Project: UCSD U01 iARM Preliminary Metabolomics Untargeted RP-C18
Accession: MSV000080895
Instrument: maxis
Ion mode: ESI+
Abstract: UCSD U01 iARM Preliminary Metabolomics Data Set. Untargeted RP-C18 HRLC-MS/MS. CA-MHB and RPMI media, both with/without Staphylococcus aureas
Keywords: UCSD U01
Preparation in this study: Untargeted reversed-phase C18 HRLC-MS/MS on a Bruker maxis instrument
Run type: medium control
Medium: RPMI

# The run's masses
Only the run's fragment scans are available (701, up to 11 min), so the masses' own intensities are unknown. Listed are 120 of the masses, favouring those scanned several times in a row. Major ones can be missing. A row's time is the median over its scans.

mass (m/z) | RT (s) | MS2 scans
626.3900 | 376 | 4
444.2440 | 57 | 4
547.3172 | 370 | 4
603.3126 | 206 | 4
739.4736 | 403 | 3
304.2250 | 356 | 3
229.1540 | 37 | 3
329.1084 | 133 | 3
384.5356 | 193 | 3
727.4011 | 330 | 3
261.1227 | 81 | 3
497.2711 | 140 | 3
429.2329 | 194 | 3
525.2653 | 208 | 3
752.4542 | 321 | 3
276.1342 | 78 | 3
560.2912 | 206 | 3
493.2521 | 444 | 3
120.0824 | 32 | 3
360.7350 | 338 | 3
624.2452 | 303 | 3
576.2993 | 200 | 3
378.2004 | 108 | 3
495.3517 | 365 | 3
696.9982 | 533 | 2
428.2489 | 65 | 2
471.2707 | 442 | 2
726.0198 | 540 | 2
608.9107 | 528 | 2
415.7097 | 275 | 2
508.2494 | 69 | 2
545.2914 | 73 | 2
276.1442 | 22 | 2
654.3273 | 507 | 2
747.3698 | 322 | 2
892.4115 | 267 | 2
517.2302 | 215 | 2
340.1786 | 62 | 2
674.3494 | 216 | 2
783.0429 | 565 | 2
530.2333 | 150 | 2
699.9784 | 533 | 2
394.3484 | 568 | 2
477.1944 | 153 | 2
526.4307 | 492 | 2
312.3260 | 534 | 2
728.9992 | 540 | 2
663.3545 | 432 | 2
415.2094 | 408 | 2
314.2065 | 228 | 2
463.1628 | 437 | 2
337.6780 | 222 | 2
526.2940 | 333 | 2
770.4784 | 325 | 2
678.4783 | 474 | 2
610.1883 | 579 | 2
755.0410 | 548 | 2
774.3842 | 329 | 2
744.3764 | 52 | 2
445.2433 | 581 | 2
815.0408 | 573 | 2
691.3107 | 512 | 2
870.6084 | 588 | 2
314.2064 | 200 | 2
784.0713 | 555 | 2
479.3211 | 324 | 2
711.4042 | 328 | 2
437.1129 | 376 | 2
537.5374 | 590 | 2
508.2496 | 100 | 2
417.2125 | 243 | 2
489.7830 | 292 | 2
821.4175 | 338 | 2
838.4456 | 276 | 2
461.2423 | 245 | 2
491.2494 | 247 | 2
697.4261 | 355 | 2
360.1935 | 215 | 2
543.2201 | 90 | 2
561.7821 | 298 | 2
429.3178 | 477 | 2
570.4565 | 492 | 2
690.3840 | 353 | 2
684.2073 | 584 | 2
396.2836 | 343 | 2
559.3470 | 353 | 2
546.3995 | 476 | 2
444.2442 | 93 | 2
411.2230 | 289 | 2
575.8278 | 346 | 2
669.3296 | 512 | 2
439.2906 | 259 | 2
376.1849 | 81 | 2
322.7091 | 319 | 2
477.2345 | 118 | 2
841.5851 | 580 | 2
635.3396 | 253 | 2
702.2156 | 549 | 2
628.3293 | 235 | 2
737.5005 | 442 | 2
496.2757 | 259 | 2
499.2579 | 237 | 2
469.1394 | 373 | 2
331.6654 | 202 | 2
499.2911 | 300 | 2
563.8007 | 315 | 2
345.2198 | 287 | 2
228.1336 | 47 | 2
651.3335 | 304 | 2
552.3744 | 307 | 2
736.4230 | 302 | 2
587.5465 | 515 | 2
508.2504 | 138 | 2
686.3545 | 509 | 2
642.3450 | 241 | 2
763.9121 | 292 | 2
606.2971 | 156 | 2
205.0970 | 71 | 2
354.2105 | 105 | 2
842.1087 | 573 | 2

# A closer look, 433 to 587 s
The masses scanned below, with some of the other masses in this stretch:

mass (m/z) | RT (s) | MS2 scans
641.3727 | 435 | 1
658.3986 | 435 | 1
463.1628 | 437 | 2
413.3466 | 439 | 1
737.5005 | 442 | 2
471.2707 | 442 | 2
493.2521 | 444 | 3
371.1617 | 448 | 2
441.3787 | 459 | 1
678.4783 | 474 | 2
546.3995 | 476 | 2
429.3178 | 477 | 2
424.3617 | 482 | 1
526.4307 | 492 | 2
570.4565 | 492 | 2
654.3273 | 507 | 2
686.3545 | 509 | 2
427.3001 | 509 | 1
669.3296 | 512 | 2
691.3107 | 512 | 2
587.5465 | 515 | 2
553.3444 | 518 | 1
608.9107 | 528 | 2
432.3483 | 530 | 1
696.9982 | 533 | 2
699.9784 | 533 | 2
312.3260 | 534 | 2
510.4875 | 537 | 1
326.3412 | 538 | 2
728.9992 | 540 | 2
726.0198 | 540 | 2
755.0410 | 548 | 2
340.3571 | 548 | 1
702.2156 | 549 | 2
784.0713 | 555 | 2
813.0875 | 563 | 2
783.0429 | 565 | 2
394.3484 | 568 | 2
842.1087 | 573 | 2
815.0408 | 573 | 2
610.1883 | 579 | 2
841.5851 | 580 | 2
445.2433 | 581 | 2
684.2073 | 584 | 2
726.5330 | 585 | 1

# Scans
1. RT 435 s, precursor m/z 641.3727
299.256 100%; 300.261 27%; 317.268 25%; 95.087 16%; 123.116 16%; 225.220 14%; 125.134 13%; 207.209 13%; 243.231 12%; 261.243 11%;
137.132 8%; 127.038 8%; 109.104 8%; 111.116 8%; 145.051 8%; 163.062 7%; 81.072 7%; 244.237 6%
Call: Tentative composition C30H57O14+.
Annotated peaks: 95.087 C7H11+; 111.116 C8H15+; 123.116 C9H15+; 125.134 C9H17+; 127.038 C6H7O3+; 137.132 C10H17+; 145.051 C6H9O4+; 163.062 C6H11O5+; 225.220 C15H29O+; 243.231 C15H31O2+; 261.243 C15H33O3+; 299.256 C18H35O3+; 317.268 C18H37O4+

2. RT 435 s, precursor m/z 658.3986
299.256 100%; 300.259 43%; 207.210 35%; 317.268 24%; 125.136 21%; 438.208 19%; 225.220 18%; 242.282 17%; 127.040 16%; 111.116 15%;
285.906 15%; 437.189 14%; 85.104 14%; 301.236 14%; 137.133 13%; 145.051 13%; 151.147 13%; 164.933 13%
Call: Tentative composition C30H60NO14+.
Annotated peaks: 111.116 C8H15+; 127.040 C6H7O3+; 137.133 C10H17+; 145.051 C6H9O4+; 151.147 C11H19+; 207.210 C15H27+; 225.220 C15H29O+; 242.282 C16H36N+; 299.256 C18H35O3+; 301.236 C17H33O4+; 317.268 C18H37O4+; 437.189 C15H33O14+

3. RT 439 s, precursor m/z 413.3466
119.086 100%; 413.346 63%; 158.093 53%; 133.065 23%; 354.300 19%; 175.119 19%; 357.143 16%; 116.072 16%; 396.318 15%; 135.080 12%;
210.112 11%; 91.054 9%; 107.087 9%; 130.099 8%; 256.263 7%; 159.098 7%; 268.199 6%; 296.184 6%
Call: [M+H]+ of C22H44N4O3; probably C16:0 N-Acyl Arginine, CCCCCCCCCCCCCCCC(=O)NC(CCCN=C(N)N)C(=O)O or a near isomer. Class: Carboxylic acids and derivatives.
Ranked candidates for C22H44N4O3 [M+H]+: C16:0 N-Acyl Arginine, CCCCCCCCCCCCCCCC(=O)NC(CCCN=C(N)N)C(=O)O 0.17; something else 0.83
Annotated peaks: 91.054 C7H7+; 107.087 C8H11+; 116.072 C5H10NO2+; 119.086 C9H11+; 130.099 C5H12N3O+; 133.065 C9H9O+; 158.093 C6H12N3O2+; 175.119 C6H15N4O2+; 256.263 C16H34NO+; 354.300 C21H40NO3+; 413.346 precursor

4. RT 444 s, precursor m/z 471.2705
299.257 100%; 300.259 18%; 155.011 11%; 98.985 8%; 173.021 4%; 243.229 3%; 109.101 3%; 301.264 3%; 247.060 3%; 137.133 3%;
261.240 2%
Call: [M+H]+ of LPG 15:0, C21H43O9P.
Annotated peaks: 98.985 H4O4P+; 155.011 C3H8O5P+; 173.021 C3H10O6P+; 299.257 C18H35O3+

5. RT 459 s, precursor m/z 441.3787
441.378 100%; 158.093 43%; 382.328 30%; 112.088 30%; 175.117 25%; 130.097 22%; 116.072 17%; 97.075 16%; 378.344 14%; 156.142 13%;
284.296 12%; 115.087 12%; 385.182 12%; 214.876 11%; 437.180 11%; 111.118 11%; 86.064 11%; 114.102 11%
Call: Tentative composition C24H49N4O3+.

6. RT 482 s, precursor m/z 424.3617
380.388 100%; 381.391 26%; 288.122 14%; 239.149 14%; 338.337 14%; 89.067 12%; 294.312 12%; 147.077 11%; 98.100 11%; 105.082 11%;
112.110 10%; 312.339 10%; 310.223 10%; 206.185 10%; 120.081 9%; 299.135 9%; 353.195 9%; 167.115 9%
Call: Unknown.

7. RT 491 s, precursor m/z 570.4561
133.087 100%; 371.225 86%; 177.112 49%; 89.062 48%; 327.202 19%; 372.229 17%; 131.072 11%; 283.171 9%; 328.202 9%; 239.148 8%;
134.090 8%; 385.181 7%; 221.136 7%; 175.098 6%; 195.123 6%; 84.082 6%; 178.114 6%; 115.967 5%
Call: C29H64NO9+; most likely C29H60O9 as [M+NH4]+. No structure assigned. Class: Organooxygen compounds.
Ranked candidates for C29H60O9 [M+NH4]+: CCCCCCCCCCCC(C)OCCOCCOCCOCCOCCOCCOCCOCCO 0.26; CCCCCCCCCCCCCOCCOCCOCCOCCOCCOCCOCCOCCO 0.14; CCCCCCCCCCC(CC)OCCOCCOCCOCCOCCOCCOCCOCCO (in silico) 0.04; CCCCCCC(CCCCCC)OCCOCCOCCOCCOCCOCCOCCOCCO (in silico) 0.03; something else 0.53
Annotated peaks: 89.062 C4H9O2+; 131.072 C6H11O3+; 133.087 C6H13O3+; 175.098 C8H15O4+; 177.112 C8H17O4+; 195.123 C8H19O5+; 221.136 C17H17+; 239.148 C10H23O6+; 327.202 C14H31O8+; 371.225 C16H35O9+

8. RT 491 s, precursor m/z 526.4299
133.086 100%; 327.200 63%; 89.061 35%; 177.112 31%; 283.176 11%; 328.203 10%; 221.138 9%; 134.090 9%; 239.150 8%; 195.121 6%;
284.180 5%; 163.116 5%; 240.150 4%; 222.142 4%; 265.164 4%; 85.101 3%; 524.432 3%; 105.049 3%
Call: C27H60NO8+; most likely C27H56O8 as [M+NH4]+. No structure assigned. Class: Organooxygen compounds.
Ranked candidates for C27H56O8 [M+NH4]+: CCCCCCCCCCCCCOCCOCCOCCOCCOCCOCCOCCO 0.19; CCCCCCCCCCCC(C)OCCOCCOCCOCCOCCOCCOCCO (in silico) 0.10; something else 0.71
Annotated peaks: 195.121 C8H19O5+; 239.150 C10H23O6+; 283.176 C12H27O7+; 327.200 C14H31O8+

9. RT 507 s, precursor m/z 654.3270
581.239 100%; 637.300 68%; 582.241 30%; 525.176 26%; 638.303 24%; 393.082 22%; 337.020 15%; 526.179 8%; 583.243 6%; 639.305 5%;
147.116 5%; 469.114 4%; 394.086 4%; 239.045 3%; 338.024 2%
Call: Neutral losses: NH3 to 637.300. Formula candidates: C36H48NO10+ 0.49; C34H49NNaO10+ 0.09.

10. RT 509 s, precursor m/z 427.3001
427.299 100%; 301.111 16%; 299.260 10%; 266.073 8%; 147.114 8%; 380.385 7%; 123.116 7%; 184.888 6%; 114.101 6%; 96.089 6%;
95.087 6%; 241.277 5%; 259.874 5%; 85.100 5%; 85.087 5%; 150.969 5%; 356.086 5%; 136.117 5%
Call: Fragments with one fitting formula: 95.087 C7H11+, 85.100 C6H13+.

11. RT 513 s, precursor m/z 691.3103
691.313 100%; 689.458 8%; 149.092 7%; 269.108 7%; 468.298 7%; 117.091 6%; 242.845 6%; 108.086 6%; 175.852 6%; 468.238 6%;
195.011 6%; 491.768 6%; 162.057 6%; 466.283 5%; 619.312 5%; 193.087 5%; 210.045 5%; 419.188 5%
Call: Tentative composition C34H54NaO9P2+. This ion alone may not settle the call.

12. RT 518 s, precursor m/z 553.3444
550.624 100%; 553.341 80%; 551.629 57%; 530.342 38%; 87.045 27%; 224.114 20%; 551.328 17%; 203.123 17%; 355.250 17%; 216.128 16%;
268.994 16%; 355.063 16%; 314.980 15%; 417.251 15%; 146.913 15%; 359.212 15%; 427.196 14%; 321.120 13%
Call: Fragments with one fitting formula: 87.045 C4H7O2+.

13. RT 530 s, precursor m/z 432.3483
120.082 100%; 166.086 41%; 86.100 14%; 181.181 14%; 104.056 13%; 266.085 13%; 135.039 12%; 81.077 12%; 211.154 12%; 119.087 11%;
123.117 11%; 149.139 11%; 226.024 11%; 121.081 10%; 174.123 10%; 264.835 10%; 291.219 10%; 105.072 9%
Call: The ion is C27H46NO3+.
Annotated peaks: 105.072 C8H9+; 119.087 C9H11+; 120.082 C8H10N+; 123.117 C9H15+; 166.086 C9H12NO2+

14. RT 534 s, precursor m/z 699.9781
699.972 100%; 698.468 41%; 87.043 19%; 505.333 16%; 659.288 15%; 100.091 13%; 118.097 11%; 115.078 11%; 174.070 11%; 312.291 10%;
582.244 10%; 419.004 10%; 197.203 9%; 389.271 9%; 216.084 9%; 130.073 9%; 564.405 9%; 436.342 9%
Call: Fragments with one fitting formula: 118.097 C4H12N3O+, 87.043 C4H7O2+.

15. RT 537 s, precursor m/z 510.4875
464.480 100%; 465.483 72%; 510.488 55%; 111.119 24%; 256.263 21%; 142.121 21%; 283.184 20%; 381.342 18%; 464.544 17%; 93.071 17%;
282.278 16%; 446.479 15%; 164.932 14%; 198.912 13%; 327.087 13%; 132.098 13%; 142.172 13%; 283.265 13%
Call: Tentative composition C32H64NO3+.

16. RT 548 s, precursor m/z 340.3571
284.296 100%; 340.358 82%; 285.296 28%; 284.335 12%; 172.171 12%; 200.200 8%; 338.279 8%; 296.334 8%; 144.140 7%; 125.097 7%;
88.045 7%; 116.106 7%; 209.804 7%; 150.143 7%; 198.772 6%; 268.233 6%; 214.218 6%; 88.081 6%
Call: C22H46NO+; most likely C22H45NO as [M+H]+. No structure assigned. Class: Fatty Acyls.
Ranked candidates for C22H45NO [M+H]+: N-butyloctadecanamide, CCCCCCCCCCCCCCCCCC(=O)NCCCC 0.48; something else 0.52
Annotated peaks: 116.106 C6H14NO+; 125.097 C8H13O+; 144.140 C8H18NO+; 172.171 C10H22NO+; 200.200 C12H26NO+; 214.218 C13H28NO+; 284.296 C18H38NO+; 284.335 C19H42N+; 296.334 C20H42N+; 340.358 precursor

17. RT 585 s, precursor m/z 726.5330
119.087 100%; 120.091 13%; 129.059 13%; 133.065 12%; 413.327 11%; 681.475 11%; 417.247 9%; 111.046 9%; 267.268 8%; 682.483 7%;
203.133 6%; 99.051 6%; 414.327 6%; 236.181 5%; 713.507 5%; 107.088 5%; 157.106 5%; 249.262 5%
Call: Neutral losses: C2H7N to 681.475. Fragments with one fitting formula: 111.046 C6H7O2+.

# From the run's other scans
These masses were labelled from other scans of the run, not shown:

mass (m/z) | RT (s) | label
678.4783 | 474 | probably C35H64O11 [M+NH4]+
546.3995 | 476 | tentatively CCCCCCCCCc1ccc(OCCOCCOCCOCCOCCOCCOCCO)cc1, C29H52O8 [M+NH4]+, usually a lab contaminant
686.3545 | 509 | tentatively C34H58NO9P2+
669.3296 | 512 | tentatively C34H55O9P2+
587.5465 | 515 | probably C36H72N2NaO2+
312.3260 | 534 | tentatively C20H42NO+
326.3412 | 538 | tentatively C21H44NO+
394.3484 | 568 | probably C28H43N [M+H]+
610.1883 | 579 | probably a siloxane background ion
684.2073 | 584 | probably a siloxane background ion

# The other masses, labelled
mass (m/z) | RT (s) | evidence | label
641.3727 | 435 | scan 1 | tentatively C30H57O14+
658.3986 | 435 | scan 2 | tentatively C30H60NO14+
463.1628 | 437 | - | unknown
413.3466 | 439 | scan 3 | likely C16:0 N-Acyl Arginine or an isomer, C22H44N4O3 [M+H]+
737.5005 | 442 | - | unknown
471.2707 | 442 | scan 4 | LPG 15:0, C21H43O9P [M+H]+
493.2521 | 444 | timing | probably [M+Na]+ of the molecule that gives 471.2707 (LPG 15:0)
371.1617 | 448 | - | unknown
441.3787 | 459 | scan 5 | tentatively C24H49N4O3+
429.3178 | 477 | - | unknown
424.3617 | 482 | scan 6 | unknown
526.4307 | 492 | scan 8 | probably C27H56O8 [M+NH4]+
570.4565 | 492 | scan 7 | probably C29H60O9 [M+NH4]+
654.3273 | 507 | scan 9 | unknown
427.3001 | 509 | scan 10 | unknown
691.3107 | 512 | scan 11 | tentatively C34H54NaO9P2+
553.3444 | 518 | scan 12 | unknown
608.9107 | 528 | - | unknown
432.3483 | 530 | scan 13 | C27H46NO3+
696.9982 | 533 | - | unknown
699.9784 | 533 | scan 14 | unknown
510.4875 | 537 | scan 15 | tentatively C32H64NO3+
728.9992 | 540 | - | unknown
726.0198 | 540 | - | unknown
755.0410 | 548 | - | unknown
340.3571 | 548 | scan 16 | probably C22H45NO [M+H]+
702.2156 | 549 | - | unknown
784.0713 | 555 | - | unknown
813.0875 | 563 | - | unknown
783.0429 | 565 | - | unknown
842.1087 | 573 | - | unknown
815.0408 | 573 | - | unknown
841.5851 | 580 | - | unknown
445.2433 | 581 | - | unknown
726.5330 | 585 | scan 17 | unknown

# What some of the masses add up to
- At 442 s, 2 masses probably come from one molecule, LPG 15:0 (C21H43O9P): 471.2707 [M+H]+ and 493.2521 [M+Na]+.